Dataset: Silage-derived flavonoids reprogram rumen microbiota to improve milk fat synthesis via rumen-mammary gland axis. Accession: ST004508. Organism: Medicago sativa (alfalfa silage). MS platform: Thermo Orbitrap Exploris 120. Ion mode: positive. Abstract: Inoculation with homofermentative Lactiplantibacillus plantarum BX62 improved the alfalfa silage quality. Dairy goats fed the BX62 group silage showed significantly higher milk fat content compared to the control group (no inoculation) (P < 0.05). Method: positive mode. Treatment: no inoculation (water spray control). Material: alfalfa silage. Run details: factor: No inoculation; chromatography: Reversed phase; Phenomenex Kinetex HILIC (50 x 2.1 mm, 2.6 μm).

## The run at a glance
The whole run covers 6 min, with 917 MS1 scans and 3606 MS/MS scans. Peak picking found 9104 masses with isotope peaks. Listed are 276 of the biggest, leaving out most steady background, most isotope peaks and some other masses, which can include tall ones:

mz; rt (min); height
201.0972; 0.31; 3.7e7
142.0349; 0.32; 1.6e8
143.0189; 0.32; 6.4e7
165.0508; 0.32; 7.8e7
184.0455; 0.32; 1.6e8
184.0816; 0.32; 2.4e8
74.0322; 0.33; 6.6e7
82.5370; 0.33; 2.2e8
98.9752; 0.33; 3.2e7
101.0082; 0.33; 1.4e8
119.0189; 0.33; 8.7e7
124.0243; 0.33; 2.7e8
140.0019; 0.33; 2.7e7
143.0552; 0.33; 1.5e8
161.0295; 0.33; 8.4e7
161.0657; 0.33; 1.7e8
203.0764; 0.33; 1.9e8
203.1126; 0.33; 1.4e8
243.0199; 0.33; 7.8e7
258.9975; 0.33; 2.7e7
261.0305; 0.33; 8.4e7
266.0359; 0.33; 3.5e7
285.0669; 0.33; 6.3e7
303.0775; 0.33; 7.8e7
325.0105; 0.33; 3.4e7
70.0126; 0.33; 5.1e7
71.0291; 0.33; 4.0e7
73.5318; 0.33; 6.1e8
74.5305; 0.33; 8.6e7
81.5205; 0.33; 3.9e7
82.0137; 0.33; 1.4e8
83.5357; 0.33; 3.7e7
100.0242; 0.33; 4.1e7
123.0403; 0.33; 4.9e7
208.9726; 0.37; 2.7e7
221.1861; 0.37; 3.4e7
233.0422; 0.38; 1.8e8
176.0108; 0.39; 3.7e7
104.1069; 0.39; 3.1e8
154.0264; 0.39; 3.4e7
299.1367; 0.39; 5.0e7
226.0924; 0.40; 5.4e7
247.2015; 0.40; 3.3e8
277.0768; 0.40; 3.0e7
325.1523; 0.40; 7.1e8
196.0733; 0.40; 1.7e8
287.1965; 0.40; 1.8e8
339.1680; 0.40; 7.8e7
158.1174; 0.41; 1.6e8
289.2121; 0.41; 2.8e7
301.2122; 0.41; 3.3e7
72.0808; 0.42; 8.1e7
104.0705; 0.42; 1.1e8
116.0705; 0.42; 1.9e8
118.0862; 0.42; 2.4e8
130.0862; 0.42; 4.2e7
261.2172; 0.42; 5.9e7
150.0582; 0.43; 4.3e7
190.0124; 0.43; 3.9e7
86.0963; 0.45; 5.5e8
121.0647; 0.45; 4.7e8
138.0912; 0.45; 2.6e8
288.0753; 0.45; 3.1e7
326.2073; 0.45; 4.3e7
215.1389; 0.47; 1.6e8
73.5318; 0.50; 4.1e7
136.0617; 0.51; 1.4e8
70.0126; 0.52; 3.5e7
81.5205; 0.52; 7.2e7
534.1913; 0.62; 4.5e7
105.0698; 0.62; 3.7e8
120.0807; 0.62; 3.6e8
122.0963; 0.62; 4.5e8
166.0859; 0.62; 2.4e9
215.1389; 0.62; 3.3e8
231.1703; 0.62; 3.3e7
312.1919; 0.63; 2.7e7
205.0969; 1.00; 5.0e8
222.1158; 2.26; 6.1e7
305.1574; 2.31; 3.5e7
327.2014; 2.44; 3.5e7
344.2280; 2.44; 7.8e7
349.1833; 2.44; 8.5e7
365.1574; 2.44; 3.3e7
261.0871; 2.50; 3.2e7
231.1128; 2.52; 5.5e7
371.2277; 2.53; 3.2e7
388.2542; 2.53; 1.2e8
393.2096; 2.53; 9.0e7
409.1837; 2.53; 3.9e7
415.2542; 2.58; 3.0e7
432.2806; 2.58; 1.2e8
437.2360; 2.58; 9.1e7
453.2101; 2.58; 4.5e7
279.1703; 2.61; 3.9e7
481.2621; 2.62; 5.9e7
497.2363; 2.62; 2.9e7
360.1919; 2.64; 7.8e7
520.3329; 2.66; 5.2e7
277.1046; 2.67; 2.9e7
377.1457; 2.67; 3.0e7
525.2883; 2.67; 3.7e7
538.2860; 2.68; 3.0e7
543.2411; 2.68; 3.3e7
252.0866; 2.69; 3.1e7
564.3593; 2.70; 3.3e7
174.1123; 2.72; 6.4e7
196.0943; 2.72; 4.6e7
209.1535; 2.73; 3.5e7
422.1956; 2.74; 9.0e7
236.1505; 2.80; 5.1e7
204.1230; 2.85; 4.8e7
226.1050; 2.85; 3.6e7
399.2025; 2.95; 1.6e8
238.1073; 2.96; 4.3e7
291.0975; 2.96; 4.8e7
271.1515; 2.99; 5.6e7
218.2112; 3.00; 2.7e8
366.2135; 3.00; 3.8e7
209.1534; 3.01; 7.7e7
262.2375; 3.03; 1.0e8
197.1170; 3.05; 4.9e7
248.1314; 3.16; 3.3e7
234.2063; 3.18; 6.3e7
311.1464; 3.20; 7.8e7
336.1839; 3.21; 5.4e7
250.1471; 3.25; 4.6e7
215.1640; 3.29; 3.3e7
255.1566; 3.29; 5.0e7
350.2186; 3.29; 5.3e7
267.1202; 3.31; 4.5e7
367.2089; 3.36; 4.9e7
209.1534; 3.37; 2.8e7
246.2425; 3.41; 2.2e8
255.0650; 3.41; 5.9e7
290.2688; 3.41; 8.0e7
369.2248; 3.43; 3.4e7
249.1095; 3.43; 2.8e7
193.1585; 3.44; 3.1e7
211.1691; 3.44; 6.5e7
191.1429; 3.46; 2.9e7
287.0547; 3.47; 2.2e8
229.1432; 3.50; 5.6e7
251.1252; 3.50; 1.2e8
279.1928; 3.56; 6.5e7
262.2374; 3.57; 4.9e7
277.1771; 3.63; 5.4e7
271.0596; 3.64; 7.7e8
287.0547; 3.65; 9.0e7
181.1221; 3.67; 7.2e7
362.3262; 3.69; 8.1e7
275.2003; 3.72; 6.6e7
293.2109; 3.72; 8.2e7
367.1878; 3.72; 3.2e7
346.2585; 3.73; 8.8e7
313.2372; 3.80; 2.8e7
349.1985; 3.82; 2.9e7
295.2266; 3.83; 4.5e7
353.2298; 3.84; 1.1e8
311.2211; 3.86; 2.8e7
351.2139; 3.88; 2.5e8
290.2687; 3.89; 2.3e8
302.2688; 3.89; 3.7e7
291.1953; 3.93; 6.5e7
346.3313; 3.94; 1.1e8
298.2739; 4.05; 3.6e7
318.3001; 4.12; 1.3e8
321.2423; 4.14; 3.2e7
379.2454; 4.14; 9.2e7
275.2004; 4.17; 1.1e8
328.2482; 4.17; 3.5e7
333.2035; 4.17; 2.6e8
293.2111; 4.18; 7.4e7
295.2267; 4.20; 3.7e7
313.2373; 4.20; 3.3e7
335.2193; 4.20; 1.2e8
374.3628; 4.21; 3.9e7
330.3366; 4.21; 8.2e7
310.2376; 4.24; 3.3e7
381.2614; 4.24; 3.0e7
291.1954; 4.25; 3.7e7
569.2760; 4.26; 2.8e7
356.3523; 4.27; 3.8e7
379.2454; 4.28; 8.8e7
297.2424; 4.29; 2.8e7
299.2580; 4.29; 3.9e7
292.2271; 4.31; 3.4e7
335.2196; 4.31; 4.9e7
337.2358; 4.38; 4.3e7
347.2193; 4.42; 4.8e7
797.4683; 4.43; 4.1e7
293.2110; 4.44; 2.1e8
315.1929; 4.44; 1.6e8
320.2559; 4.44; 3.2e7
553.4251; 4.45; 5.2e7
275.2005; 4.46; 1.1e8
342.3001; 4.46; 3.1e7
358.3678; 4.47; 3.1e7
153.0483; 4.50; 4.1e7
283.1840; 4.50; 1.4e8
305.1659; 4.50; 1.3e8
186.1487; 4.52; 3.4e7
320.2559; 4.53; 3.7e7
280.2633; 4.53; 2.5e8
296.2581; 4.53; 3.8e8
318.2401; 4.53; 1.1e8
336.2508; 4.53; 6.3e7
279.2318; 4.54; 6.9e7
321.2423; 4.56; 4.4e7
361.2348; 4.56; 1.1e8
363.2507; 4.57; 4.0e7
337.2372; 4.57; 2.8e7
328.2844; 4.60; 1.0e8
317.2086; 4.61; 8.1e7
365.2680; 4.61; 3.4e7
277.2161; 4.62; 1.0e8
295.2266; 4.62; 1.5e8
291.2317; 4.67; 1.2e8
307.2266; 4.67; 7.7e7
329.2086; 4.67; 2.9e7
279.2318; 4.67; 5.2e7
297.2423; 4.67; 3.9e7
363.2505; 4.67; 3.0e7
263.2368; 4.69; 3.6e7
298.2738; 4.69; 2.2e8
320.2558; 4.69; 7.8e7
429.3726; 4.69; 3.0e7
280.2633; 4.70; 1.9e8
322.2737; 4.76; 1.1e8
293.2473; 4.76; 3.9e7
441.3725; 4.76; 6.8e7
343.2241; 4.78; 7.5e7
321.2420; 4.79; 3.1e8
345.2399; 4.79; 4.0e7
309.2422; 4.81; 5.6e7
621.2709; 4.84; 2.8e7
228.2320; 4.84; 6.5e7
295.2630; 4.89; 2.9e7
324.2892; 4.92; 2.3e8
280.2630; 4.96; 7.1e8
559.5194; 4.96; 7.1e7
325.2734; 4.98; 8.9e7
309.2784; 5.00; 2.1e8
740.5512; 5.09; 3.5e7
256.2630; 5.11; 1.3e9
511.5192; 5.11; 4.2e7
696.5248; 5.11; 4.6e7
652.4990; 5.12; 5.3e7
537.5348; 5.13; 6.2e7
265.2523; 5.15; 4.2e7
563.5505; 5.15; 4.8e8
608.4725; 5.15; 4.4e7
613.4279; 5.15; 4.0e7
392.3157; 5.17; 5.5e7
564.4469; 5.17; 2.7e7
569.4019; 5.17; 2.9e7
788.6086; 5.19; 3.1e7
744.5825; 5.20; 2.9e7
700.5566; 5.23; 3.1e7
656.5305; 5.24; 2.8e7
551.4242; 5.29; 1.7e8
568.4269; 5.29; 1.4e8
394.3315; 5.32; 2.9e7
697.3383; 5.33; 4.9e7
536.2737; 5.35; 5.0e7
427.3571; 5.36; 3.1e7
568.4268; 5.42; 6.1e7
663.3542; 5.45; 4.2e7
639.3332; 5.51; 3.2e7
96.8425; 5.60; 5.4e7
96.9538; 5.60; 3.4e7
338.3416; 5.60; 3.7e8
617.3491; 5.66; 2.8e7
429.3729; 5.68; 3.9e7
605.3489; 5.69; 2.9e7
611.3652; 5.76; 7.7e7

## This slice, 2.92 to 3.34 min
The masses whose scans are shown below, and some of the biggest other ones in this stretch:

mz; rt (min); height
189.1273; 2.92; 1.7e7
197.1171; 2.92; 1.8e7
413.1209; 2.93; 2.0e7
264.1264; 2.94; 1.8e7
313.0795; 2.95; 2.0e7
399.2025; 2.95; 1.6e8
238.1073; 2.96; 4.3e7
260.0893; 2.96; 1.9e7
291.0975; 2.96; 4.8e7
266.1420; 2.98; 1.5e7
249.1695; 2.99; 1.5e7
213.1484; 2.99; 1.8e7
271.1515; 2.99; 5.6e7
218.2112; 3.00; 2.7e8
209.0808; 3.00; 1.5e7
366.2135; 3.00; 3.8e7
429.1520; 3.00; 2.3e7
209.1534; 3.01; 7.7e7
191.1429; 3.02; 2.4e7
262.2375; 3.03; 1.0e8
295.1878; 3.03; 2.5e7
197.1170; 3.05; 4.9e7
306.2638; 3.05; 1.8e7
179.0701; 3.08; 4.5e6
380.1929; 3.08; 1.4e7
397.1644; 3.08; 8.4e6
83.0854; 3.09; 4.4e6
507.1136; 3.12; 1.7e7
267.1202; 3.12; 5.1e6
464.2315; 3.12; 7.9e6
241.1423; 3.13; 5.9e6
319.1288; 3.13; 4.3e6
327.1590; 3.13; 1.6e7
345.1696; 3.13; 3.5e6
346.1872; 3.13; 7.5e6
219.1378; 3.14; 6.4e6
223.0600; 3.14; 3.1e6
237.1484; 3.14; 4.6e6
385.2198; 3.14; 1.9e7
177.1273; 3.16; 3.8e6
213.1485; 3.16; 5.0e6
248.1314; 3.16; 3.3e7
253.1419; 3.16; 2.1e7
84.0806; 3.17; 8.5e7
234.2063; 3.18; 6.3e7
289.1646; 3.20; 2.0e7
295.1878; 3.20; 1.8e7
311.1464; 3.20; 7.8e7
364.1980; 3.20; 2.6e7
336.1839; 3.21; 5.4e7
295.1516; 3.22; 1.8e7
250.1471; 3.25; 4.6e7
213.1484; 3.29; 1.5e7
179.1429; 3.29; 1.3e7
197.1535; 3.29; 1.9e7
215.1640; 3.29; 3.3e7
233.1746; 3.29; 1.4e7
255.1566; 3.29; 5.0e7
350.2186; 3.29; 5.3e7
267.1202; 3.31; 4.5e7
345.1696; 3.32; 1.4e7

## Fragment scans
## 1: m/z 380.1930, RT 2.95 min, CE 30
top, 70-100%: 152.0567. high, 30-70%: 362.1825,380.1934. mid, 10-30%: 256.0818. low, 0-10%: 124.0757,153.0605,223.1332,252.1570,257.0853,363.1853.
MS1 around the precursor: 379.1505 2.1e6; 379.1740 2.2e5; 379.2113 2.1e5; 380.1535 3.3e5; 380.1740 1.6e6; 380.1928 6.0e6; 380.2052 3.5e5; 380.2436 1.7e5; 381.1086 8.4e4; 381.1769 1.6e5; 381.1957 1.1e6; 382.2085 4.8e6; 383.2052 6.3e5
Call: Best ion formula, uncertain: C17H26N5O5+.
Annotated peaks:
- m/z 124.0757 C7H10NO+
- m/z 152.0567 C5H6N5O+
- m/z 362.1825 C17H24N5O4+ (H2O lost)
- m/z 380.1934 C17H26N5O5+ precursor

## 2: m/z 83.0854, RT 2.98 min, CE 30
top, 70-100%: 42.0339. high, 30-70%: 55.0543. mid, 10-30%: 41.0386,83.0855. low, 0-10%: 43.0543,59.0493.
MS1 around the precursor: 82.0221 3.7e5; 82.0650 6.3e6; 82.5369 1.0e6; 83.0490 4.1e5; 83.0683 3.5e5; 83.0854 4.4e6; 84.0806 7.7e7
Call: The ion is C6H11+. Some main peaks are unassigned, so the spectrum may be mixed.

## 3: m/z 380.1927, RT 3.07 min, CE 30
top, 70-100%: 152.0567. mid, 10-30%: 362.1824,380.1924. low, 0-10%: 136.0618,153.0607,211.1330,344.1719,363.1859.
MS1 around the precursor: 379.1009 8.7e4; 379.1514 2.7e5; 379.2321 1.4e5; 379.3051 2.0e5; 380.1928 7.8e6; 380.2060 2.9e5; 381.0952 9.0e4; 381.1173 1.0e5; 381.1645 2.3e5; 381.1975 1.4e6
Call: Best ion formula, uncertain: C17H26N5O5+.
Annotated peaks:
- m/z 136.0618 C5H6N5+
- m/z 152.0567 C5H6N5O+
- m/z 362.1824 C17H24N5O4+ (H2O lost)
- m/z 380.1924 C17H26N5O5+ precursor

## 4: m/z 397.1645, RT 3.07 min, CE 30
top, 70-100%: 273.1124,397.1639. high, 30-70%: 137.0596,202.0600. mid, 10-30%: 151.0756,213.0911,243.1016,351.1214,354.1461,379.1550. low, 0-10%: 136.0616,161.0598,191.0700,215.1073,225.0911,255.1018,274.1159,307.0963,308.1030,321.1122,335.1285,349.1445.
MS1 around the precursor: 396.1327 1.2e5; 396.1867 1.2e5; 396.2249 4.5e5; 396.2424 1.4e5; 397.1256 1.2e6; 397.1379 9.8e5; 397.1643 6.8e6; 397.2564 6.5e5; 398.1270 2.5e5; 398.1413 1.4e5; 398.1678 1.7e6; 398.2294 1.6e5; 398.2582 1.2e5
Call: The ion is C23H25O6+.
Annotated peaks:
- m/z 137.0596 C8H9O2+
- m/z 151.0756 C9H11O2+
- m/z 161.0598 C10H9O2+
- m/z 191.0700 C11H11O3+
- m/z 213.0911 C14H13O2+
- m/z 215.1073 C14H15O2+
- m/z 225.0911 C15H13O2+
- m/z 243.1016 C15H15O3+
- m/z 255.1018 C16H15O3+
- m/z 273.1124 C16H17O4+
- m/z 307.0963 C19H15O4+ (C4H10O2 lost)
- m/z 321.1122 C20H17O4+ (C3H8O2 lost)
- m/z 335.1285 C21H19O4+ (C2H6O2 lost)
- m/z 349.1445 C22H21O4+ (CH4O2 lost)
- m/z 354.1461 C21H22O5+•
- m/z 379.1550 C23H23O5+ (H2O lost)
- m/z 397.1639 C23H25O6+ precursor

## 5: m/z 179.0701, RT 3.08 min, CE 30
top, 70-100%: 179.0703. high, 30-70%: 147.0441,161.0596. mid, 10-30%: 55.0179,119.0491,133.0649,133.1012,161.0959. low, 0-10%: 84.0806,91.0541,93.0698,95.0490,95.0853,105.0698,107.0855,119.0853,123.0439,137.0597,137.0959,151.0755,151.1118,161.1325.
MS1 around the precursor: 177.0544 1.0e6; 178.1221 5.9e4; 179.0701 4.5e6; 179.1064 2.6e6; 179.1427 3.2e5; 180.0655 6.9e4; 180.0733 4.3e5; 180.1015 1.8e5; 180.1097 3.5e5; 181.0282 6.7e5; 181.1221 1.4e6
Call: Tentative: Coniferyl aldehyde (C10H10O3, [M+H]+), COc1cc(C=CC=O)ccc1O, or a close isomer.
Annotated peaks:
- m/z 55.0179 C3H3O+
- m/z 91.0541 C7H7+ (C3H4O3 lost)
- m/z 93.0698 C7H9+ (C3H2O3 lost)
- m/z 95.0490 C6H7O+ (C4H4O2 lost)
- m/z 95.0853 C7H11+ (C3O3 lost)
- m/z 105.0698 C8H9+ (C2H2O3 lost)
- m/z 119.0491 C8H7O+ (C2H4O2 lost)
- m/z 123.0439 C7H7O2+ (C3H4O lost)
- m/z 133.0649 C9H9O+ (CH2O2 lost)
- m/z 137.0597 C8H9O2+ (C2H2O lost)
- m/z 147.0441 C9H7O2+ (CH4O lost)
- m/z 151.0755 C9H11O2+ (CO lost)
- m/z 161.0596 C10H9O2+ (H2O lost)
- m/z 179.0703 C10H11O3+ precursor

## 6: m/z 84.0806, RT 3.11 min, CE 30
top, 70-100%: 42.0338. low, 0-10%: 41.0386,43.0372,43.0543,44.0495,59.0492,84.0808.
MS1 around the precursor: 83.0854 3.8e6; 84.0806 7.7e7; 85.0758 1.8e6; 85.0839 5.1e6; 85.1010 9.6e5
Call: C5H10N+; most likely C5H9N as [M+H]+. No structure assigned.
Chance of each structure for C5H9N [M+H]+:
- Isovaleronitrile, CC(C)CC#N, p=32%
- something else, p=68%
Annotated peaks:
- m/z 41.0386 C3H5+ (C2H5N lost)
- m/z 42.0338 C2H4N+ (C3H6 lost)
- m/z 43.0543 C3H7+ (C2H3N lost)
- m/z 44.0495 C2H6N+ (C3H4 lost)
- m/z 84.0808 C5H10N+ precursor

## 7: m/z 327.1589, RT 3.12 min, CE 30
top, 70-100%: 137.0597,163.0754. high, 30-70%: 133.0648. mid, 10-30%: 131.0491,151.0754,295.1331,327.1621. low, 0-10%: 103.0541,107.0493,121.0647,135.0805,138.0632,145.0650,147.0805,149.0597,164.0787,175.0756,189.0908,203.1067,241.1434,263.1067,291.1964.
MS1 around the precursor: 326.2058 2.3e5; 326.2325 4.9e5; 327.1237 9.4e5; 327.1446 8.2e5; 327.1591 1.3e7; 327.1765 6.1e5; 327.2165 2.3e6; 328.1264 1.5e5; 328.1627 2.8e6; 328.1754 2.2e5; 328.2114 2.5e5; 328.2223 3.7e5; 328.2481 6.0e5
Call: The ion is C20H23O4+. May be an in-source fragment.
Annotated peaks:
- m/z 121.0647 C8H9O+
- m/z 131.0491 C9H7O+
- m/z 133.0648 C9H9O+
- m/z 135.0805 C9H11O+
- m/z 137.0597 C8H9O2+
- m/z 145.0650 C10H9O+
- m/z 151.0754 C9H11O2+
- m/z 163.0754 C10H11O2+
- m/z 175.0756 C11H11O2+
- m/z 263.1067 C18H15O2+
- m/z 295.1331 C19H19O3+ (CH4O lost)
- m/z 327.1621 C20H23O4+ precursor

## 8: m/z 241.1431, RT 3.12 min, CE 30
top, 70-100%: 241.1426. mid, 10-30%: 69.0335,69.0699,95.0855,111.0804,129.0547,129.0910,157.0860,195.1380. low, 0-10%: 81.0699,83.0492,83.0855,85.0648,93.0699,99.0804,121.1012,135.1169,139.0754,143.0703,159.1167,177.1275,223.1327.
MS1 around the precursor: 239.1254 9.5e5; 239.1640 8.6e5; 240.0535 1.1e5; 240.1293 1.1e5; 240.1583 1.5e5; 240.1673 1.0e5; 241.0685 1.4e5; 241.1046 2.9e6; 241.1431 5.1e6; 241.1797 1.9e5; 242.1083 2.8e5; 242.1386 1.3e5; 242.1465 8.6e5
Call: C13H21O4+; most likely C13H20O4 as [M+H]+. No structure assigned.
Annotated peaks:
- m/z 69.0335 C4H5O+
- m/z 69.0699 C5H9+
- m/z 81.0699 C6H9+
- m/z 83.0492 C5H7O+
- m/z 83.0855 C6H11+
- m/z 85.0648 C5H9O+
- m/z 93.0699 C7H9+
- m/z 95.0855 C7H11+
- m/z 99.0804 C6H11O+
- m/z 111.0804 C7H11O+
- m/z 121.1012 C9H13+
- m/z 129.0547 C6H9O3+
- m/z 129.0910 C7H13O2+
- m/z 135.1169 C10H15+
- m/z 139.0754 C8H11O2+
- m/z 143.0703 C7H11O3+ (C6H10O lost)
- m/z 157.0860 C8H13O3+ (C5H8O lost)
- m/z 159.1167 C12H15+
- m/z 177.1275 C12H17O+ (CH2O2 + H2O lost)
- m/z 195.1380 C12H19O2+ (CH2O2 lost)
- m/z 223.1327 C13H19O3+ (H2O lost)
- m/z 241.1426 C13H21O4+ precursor

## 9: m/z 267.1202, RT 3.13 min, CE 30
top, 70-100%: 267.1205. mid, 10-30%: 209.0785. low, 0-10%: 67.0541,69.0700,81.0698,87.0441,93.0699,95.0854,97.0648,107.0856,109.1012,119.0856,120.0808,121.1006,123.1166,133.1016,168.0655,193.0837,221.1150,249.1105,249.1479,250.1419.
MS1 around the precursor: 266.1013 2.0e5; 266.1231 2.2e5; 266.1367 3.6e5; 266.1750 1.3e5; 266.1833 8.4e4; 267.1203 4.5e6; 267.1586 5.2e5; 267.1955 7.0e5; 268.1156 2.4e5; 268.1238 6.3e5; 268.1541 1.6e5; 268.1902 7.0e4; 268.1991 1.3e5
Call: Best ion formula, uncertain: C12H20NaO5+.
Annotated peaks:
- m/z 67.0541 C5H7+
- m/z 69.0700 C5H9+
- m/z 81.0698 C6H9+
- m/z 87.0441 C4H7O2+
- m/z 93.0699 C7H9+
- m/z 95.0854 C7H11+
- m/z 97.0648 C6H9O+
- m/z 107.0856 C8H11+
- m/z 109.1012 C8H13+
- m/z 119.0856 C9H11+
- m/z 121.1006 C9H13+
- m/z 123.1166 C9H15+
- m/z 133.1016 C10H13+
- m/z 193.0837 C9H14NaO3+ (C3H6O2 lost)
- m/z 209.0785 C9H14NaO4+ (C3H6O lost)
- m/z 221.1150 C11H18NaO3+ (CH2O2 lost)
- m/z 249.1105 C12H18NaO4+ (H2O lost)
- m/z 267.1205 C12H20NaO5+ precursor

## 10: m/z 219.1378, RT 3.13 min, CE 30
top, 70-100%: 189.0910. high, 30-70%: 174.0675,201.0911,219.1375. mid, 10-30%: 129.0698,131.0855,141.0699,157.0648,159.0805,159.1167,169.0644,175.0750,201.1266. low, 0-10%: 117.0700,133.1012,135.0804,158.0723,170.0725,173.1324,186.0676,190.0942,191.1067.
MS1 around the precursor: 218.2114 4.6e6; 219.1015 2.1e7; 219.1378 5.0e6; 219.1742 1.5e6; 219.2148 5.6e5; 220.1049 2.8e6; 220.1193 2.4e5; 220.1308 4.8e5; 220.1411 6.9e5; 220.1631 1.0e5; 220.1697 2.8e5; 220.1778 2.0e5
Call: The ion is C14H19O2+.
Annotated peaks:
- m/z 129.0698 C10H9+ (C4H10O2 lost)
- m/z 131.0855 C10H11+ (C4H8O2 lost)
- m/z 135.0804 C9H11O+ (C5H8O lost)
- m/z 141.0699 C11H9+
- m/z 157.0648 C11H9O+
- m/z 159.0805 C11H11O+ (C3H8O lost)
- m/z 159.1167 C12H15+ (C2H4O2 lost)
- m/z 173.1324 C13H17+ (CH2O2 lost)
- m/z 175.0750 C11H11O2+ (C3H8 lost)
- m/z 189.0910 C12H13O2+ (C2H6 lost)
- m/z 191.1067 C12H15O2+ (C2H4 lost)
- m/z 201.1266 C14H17O+ (H2O lost)
- m/z 219.1375 C14H19O2+ precursor

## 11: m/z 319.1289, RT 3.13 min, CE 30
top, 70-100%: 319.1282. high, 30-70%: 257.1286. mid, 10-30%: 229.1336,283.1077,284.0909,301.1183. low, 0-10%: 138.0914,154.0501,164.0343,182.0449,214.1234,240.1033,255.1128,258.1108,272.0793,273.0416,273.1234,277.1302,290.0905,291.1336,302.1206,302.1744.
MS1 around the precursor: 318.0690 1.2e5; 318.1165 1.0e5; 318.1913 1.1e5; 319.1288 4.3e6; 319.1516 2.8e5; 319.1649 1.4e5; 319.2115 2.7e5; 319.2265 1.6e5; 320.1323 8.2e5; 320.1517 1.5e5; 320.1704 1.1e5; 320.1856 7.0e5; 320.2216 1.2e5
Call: The ion is C16H19N2O5+.
Annotated peaks:
- m/z 138.0914 C8H12NO+
- m/z 154.0501 C7H8NO3+
- m/z 164.0343 C8H6NO3+
- m/z 182.0449 C8H8NO4+
- m/z 214.1234 C14H16NO+
- m/z 229.1336 C14H17N2O+ (C2H2O4 lost)
- m/z 255.1128 C15H15N2O2+ (CH2O2 + H2O lost)
- m/z 257.1286 C15H17N2O2+ (CH2O3 lost)
- m/z 273.1234 C15H17N2O3+ (CH2O2 lost)
- m/z 283.1077 C16H15N2O3+ (2 H2O lost)
- m/z 284.0909 C16H14NO4+ (H2O + NH3 lost)
- m/z 291.1336 C15H19N2O4+ (CO lost)
- m/z 301.1183 C16H17N2O4+ (H2O lost)
- m/z 319.1282 C16H19N2O5+ precursor

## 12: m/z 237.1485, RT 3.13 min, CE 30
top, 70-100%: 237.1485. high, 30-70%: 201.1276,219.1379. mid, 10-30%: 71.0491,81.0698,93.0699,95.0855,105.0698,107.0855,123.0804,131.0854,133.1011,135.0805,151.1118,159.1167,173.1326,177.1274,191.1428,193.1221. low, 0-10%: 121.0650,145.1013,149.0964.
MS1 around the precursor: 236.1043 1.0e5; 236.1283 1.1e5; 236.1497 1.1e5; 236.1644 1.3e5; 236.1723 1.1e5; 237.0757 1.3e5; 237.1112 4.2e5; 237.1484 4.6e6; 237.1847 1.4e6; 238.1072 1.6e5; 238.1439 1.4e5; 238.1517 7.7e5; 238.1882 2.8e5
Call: The ion is C14H21O3+.
Annotated peaks:
- m/z 71.0491 C4H7O+
- m/z 81.0698 C6H9+
- m/z 93.0699 C7H9+
- m/z 95.0855 C7H11+
- m/z 105.0698 C8H9+
- m/z 107.0855 C8H11+
- m/z 121.0650 C8H9O+
- m/z 123.0804 C8H11O+
- m/z 131.0854 C10H11+
- m/z 133.1011 C10H13+
- m/z 135.0805 C9H11O+
- m/z 145.1013 C11H13+ (C3H8O3 lost)
- m/z 149.0964 C10H13O+ (C4H8O2 lost)
- m/z 151.1118 C10H15O+ (C4H6O2 lost)
- m/z 159.1167 C12H15+ (C2H6O3 lost)
- m/z 173.1326 C13H17+ (CH2O2 + H2O lost)
- m/z 177.1274 C12H17O+ (C2H4O2 lost)
- m/z 191.1428 C13H19O+ (CH2O2 lost)
- m/z 193.1221 C12H17O2+ (C2H4O lost)
- m/z 201.1276 C14H17O+ (2 H2O lost)
- m/z 219.1379 C14H19O2+ (H2O lost)
- m/z 237.1485 C14H21O3+ precursor

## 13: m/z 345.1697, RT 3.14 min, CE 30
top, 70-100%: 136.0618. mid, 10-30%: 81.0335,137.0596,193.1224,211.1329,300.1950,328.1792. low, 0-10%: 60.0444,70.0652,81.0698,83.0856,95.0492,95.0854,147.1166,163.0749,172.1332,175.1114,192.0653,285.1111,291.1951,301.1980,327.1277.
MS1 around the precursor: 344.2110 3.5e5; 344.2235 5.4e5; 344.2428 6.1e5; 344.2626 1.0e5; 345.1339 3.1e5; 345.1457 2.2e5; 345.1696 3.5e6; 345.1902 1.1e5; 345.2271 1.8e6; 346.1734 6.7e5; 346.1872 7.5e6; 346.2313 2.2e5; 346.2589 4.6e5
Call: The ion is C20H25O5+. A better scan would help confirm this. Some main peaks are unassigned, so the spectrum may be mixed.

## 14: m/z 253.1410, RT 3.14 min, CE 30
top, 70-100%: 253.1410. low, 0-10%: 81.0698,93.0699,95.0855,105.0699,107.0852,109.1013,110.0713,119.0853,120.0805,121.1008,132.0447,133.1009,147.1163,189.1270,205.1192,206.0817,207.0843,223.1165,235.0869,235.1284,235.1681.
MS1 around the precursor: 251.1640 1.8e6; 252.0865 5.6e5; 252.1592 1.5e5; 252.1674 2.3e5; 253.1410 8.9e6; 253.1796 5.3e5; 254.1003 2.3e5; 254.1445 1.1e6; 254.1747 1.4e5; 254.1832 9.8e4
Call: Small ions: 120.0805 C8H10N+, 110.0713 C5H8N3+, 109.1013 C8H13+, 95.0855 C7H11+, 81.0698 C6H9+. Possible markers: 120.0805 (phenylalanine immonium), 110.0713 (histidine immonium).

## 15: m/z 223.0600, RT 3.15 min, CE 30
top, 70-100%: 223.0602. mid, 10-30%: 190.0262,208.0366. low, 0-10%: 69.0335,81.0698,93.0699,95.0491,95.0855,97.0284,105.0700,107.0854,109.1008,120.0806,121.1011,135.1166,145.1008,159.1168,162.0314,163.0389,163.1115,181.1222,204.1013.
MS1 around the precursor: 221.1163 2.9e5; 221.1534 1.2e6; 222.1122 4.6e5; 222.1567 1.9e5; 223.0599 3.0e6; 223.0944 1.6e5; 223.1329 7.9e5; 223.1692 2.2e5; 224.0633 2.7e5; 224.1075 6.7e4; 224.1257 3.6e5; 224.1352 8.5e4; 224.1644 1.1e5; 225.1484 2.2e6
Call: C11H11O5+; most likely C11H10O5 as [M+H]+. No structure assigned.
Chance of each structure for C11H10O5 [M+H]+:
- Fraxidin, COc1cc2ccc(=O)oc2c(O)c1OC, p=6%
- Isofraxidin, COc1cc2ccc(=O)oc2c(OC)c1O, p=5%
- 6-hydroxy-7,8-dimethoxycoumarin, COc1c(O)cc2ccc(=O)oc2c1OC, p=3%
- something else, p=86%
Annotated peaks:
- m/z 69.0335 C4H5O+
- m/z 93.0699 C7H9+
- m/z 95.0491 C6H7O+
- m/z 97.0284 C5H5O2+
- m/z 105.0700 C8H9+
- m/z 107.0854 C8H11+
- m/z 162.0314 C9H6O3+•
- m/z 163.0389 C9H7O3+ (C2H4O2 lost)
- m/z 190.0262 C10H6O4+•
- m/z 208.0366 C10H8O5+•
- m/z 223.0602 C11H11O5+ precursor

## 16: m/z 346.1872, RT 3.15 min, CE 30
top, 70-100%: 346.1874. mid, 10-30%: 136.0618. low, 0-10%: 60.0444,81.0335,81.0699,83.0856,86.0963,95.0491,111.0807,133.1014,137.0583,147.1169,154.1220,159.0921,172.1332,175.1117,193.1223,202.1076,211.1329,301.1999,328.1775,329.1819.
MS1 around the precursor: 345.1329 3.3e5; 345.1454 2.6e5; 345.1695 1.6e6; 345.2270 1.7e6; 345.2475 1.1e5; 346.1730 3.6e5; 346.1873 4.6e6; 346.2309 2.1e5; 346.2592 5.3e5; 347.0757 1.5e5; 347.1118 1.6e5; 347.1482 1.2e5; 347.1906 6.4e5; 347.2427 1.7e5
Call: Losses from the precursor: H2O to 328.1775. Ranked ion formulas (unconfirmed): C17H24N5O3+ 0.76. Top candidate: [M+H]+ of C17H23N5O3. If C17H24N5O3+: assigned product ions: 328.1775 C17H22N5O2+, 211.1329 C12H19O3+, 193.1223 C12H17O2+, 175.1117 C12H15O+, 172.1332 C9H18NO2+, 159.0921 C10H11N2+, 136.0618 C5H6N5+, 86.0963 C5H12N+, 83.0856 C6H11+, 81.0699 C6H9+, 81.0335 C5H5O+, 60.0444 C2H6NO+.

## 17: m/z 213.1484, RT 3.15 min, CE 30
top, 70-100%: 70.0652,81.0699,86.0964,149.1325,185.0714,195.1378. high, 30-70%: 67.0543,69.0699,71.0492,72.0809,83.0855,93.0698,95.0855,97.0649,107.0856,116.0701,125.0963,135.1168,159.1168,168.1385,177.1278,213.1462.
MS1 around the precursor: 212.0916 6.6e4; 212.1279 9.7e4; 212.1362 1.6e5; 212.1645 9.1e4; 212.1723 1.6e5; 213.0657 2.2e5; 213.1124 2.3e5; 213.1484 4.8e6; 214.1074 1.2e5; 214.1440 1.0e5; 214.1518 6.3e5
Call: Losses from the precursor: H2O to 195.1378, 2 H2O to 177.1278, 3 H2O to 159.1168, CH2O2 + H2O to 149.1325. Small ions: 168.1385 C10H18NO+, 149.1325 C11H17+, 135.1168 C10H15+, 125.0963 C8H13O+, 107.0856 C8H11+, 97.0649 C6H9O+, 95.0855 C7H11+, 93.0698 C7H9+, 83.0855 C6H11+, 81.0699 C6H9+, 71.0492 C4H7O+, 69.0699 C5H9+, 67.0543 C5H7+.

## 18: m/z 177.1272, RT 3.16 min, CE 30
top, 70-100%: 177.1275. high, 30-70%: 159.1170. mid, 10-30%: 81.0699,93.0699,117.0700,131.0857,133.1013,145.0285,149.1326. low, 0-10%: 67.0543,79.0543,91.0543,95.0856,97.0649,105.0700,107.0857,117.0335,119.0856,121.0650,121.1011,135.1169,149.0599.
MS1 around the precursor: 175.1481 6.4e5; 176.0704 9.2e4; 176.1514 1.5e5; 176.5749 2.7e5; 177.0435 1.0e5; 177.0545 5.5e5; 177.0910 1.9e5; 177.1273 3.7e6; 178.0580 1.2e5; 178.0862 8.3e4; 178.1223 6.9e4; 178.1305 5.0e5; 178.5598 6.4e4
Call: The ion is C12H17O+.
Annotated peaks:
- m/z 67.0543 C5H7+
- m/z 79.0543 C6H7+ (C6H10O lost)
- m/z 81.0699 C6H9+ (C6H8O lost)
- m/z 91.0543 C7H7+ (C5H10O lost)
- m/z 93.0699 C7H9+ (C5H8O lost)
- m/z 95.0856 C7H11+ (C5H6O lost)
- m/z 97.0649 C6H9O+ (C6H8 lost)
- m/z 105.0700 C8H9+ (C4H8O lost)
- m/z 107.0857 C8H11+ (C4H6O lost)
- m/z 117.0700 C9H9+ (C3H8O lost)
- m/z 119.0856 C9H11+ (C3H6O lost)
- m/z 121.0650 C8H9O+ (C4H8 lost)
- m/z 121.1011 C9H13+ (C3H4O lost)
- m/z 131.0857 C10H11+ (C2H6O lost)
- m/z 133.1013 C10H13+ (C2H4O lost)
- m/z 135.1169 C10H15+ (C2H2O lost)
- m/z 149.1326 C11H17+ (CO lost)
- m/z 159.1170 C12H15+ (H2O lost)
- m/z 177.1275 C12H17O+ precursor

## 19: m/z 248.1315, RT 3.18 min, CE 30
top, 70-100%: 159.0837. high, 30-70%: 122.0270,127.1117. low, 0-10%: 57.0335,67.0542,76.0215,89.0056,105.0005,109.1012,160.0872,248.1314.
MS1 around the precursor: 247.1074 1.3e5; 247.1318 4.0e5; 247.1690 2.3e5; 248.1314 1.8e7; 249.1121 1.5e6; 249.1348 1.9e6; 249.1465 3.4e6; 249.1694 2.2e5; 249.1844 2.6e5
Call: C11H22NO3S+; most likely C11H21NO3S as [M+H]+. No structure assigned.
Chance of each structure for C11H21NO3S [M+H]+:
- CCCCCC(=O)CCSCC(N)C(=O)O (in silico), p=10%
- something else, p=90%
Annotated peaks:
- m/z 57.0335 C3H5O+
- m/z 67.0542 C5H7+
- m/z 109.1012 C8H13+
- m/z 122.0270 C3H8NO2S+
- m/z 127.1117 C8H15O+
- m/z 159.0837 C8H15OS+ (C3H7NO2 lost)
- m/z 248.1314 C11H22NO3S+ precursor

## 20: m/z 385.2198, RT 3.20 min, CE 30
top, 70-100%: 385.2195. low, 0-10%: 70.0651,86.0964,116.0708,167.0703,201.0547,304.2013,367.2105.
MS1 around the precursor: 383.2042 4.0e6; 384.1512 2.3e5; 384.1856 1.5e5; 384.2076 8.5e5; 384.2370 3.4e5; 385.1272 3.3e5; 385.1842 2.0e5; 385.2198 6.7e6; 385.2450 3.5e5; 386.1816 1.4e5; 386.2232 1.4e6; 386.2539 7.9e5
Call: Losses from the precursor: H2O to 367.2105. Small ions: 116.0708 C5H10NO2+, 86.0964 C5H12N+, 70.0651 C4H8N+. Possible markers: 86.0964 (leucine or isoleucine immonium), 70.0651 (proline immonium).

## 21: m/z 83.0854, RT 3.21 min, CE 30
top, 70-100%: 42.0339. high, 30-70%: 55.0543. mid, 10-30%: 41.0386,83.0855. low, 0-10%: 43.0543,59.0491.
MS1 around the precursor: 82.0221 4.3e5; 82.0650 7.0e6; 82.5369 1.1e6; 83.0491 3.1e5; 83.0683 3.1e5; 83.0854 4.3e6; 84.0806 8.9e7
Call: The ion is C6H11+. Some main peaks are unassigned, so the spectrum may be mixed.

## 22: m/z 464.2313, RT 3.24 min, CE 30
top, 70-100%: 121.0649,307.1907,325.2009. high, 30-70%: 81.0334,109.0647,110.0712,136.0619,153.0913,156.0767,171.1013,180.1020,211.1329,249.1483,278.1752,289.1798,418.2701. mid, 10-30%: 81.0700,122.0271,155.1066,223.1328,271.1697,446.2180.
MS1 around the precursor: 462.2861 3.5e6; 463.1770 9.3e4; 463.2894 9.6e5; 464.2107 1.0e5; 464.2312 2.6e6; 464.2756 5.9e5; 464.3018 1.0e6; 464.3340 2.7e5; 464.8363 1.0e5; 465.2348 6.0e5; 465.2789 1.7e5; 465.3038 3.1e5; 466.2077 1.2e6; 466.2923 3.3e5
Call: C21H38NO8S+; most likely C21H37NO8S as [M+H]+. No structure assigned. A better scan would help confirm this.
Annotated peaks:
- m/z 81.0334 C5H5O+
- m/z 81.0700 C6H9+
- m/z 109.0647 C7H9O+
- m/z 121.0649 C8H9O+
- m/z 122.0271 C3H8NO2S+
- m/z 153.0913 C9H13O2+
- m/z 155.1066 C9H15O2+
- m/z 171.1013 C9H15O3+
- m/z 180.1020 C10H14NO2+
- m/z 211.1329 C12H19O3+
- m/z 223.1328 C13H19O3+
- m/z 249.1483 C15H21O3+
- m/z 271.1697 C18H23O2+
- m/z 278.1752 C16H24NO3+
- m/z 289.1798 C18H25O3+
- m/z 307.1907 C18H27O4+
- m/z 325.2009 C18H29O5+

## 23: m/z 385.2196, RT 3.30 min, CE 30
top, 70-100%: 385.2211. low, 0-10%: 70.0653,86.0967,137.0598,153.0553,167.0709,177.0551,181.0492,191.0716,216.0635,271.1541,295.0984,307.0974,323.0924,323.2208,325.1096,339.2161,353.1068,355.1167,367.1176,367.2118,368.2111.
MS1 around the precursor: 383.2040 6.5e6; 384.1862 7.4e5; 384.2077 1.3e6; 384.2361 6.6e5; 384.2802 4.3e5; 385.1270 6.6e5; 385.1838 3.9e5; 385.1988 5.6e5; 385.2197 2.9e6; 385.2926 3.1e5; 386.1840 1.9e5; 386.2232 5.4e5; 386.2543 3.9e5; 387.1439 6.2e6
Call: Small ions: 167.0709 C9H11O3+, 86.0967 C5H12N+, 70.0653 C4H8N+. Possible markers: 70.0653 (proline immonium).

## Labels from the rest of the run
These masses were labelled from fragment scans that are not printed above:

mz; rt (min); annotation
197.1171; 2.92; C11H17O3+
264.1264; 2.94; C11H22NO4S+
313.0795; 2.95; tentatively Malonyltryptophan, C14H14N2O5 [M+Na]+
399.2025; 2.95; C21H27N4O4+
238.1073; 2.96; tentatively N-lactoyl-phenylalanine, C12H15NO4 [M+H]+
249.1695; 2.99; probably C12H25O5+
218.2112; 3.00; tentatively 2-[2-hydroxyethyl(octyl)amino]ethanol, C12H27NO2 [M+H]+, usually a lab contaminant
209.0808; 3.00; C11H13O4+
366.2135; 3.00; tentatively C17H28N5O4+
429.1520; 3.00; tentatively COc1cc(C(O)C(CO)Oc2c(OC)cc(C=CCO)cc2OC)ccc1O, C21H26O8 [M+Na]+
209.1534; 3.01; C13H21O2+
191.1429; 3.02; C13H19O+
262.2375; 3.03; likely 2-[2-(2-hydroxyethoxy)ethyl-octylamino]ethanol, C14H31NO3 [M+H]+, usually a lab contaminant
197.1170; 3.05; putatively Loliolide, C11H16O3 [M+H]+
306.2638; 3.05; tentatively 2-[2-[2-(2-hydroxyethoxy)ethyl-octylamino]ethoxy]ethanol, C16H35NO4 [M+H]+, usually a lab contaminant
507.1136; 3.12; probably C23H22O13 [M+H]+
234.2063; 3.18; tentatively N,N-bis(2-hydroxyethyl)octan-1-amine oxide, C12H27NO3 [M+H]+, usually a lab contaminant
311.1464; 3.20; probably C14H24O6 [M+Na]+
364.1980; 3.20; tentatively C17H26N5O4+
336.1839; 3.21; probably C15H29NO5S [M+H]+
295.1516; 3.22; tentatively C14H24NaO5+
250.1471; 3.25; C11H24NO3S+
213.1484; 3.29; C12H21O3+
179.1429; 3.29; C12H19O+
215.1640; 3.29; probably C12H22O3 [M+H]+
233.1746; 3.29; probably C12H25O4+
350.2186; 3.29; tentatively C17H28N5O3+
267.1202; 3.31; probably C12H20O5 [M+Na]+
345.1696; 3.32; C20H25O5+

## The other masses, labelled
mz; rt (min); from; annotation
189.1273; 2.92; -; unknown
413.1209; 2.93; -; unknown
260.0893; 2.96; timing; probably [M+Na]+ of the molecule that gives 238.1073 (tentatively N-lactoyl-phenylalanine)
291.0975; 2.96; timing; probably [M+H]+ of the molecule that gives 313.0795 (tentatively Malonyltryptophan)
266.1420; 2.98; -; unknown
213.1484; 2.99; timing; probably [M+H-2H2O]+ of the molecule that gives 249.1695 (C12H24O5)
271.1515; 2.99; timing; probably [M+Na]+ of the molecule that gives 249.1695 (C12H24O5)
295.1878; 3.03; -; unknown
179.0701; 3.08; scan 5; tentatively Coniferyl aldehyde or an isomer, C10H10O3 [M+H]+
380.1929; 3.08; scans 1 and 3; tentatively C17H26N5O5+
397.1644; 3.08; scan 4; C23H25O6+
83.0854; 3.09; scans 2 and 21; probably C6H11+ (the spectrum may be mixed)
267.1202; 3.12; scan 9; tentatively C12H20NaO5+
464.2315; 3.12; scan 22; probably C21H37NO8S [M+H]+
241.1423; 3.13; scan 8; probably C13H20O4 [M+H]+
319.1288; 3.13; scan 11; C16H19N2O5+
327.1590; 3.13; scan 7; C20H23O4+
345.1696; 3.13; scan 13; probably C20H25O5+ (the spectrum may be mixed)
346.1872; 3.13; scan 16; unknown
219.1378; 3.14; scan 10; C14H19O2+
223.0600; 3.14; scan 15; probably C11H10O5 [M+H]+
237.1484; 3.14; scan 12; C14H21O3+
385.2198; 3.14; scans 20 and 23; unknown
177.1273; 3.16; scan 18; C12H17O+
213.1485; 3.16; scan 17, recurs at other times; unknown (perhaps background, or a peak's tail)
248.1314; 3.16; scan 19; probably C11H21NO3S [M+H]+
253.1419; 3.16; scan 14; unknown
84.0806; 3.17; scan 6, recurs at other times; probably C5H9N [M+H]+ (perhaps background, or a peak's tail)
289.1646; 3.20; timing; probably [M+H]+ of the molecule that gives 311.1464 (C14H24O6)
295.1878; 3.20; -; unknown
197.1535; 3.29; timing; probably [M+H-2H2O]+ of the molecule that gives 233.1746 (C12H24O4)
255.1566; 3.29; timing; probably [M+Na]+ of the molecule that gives 233.1746 (C12H24O4)

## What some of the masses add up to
- At 2.95 min, 2 masses probably come from one molecule, tentatively Malonyltryptophan (C14H14N2O5): 313.0795 [M+Na]+ and 291.0975 [M+H]+.
- At 2.96 min, 2 masses probably come from one molecule, tentatively N-lactoyl-phenylalanine (C12H15NO4): 238.1073 [M+H]+ and 260.0893 [M+Na]+.
- At 2.99 min, 3 masses probably come from one molecule, C12H24O5: 249.1695 [M+H]+, 271.1515 [M+Na]+ and 213.1484 [M+H-2H2O]+.
- At 3.20 min, 2 masses probably come from one molecule, C14H24O6: 311.1464 [M+Na]+ and 289.1646 [M+H]+.
- At 3.29 min, 3 masses probably come from one molecule, C12H24O4: 233.1746 [M+H]+, 255.1566 [M+Na]+ and 197.1535 [M+H-2H2O]+.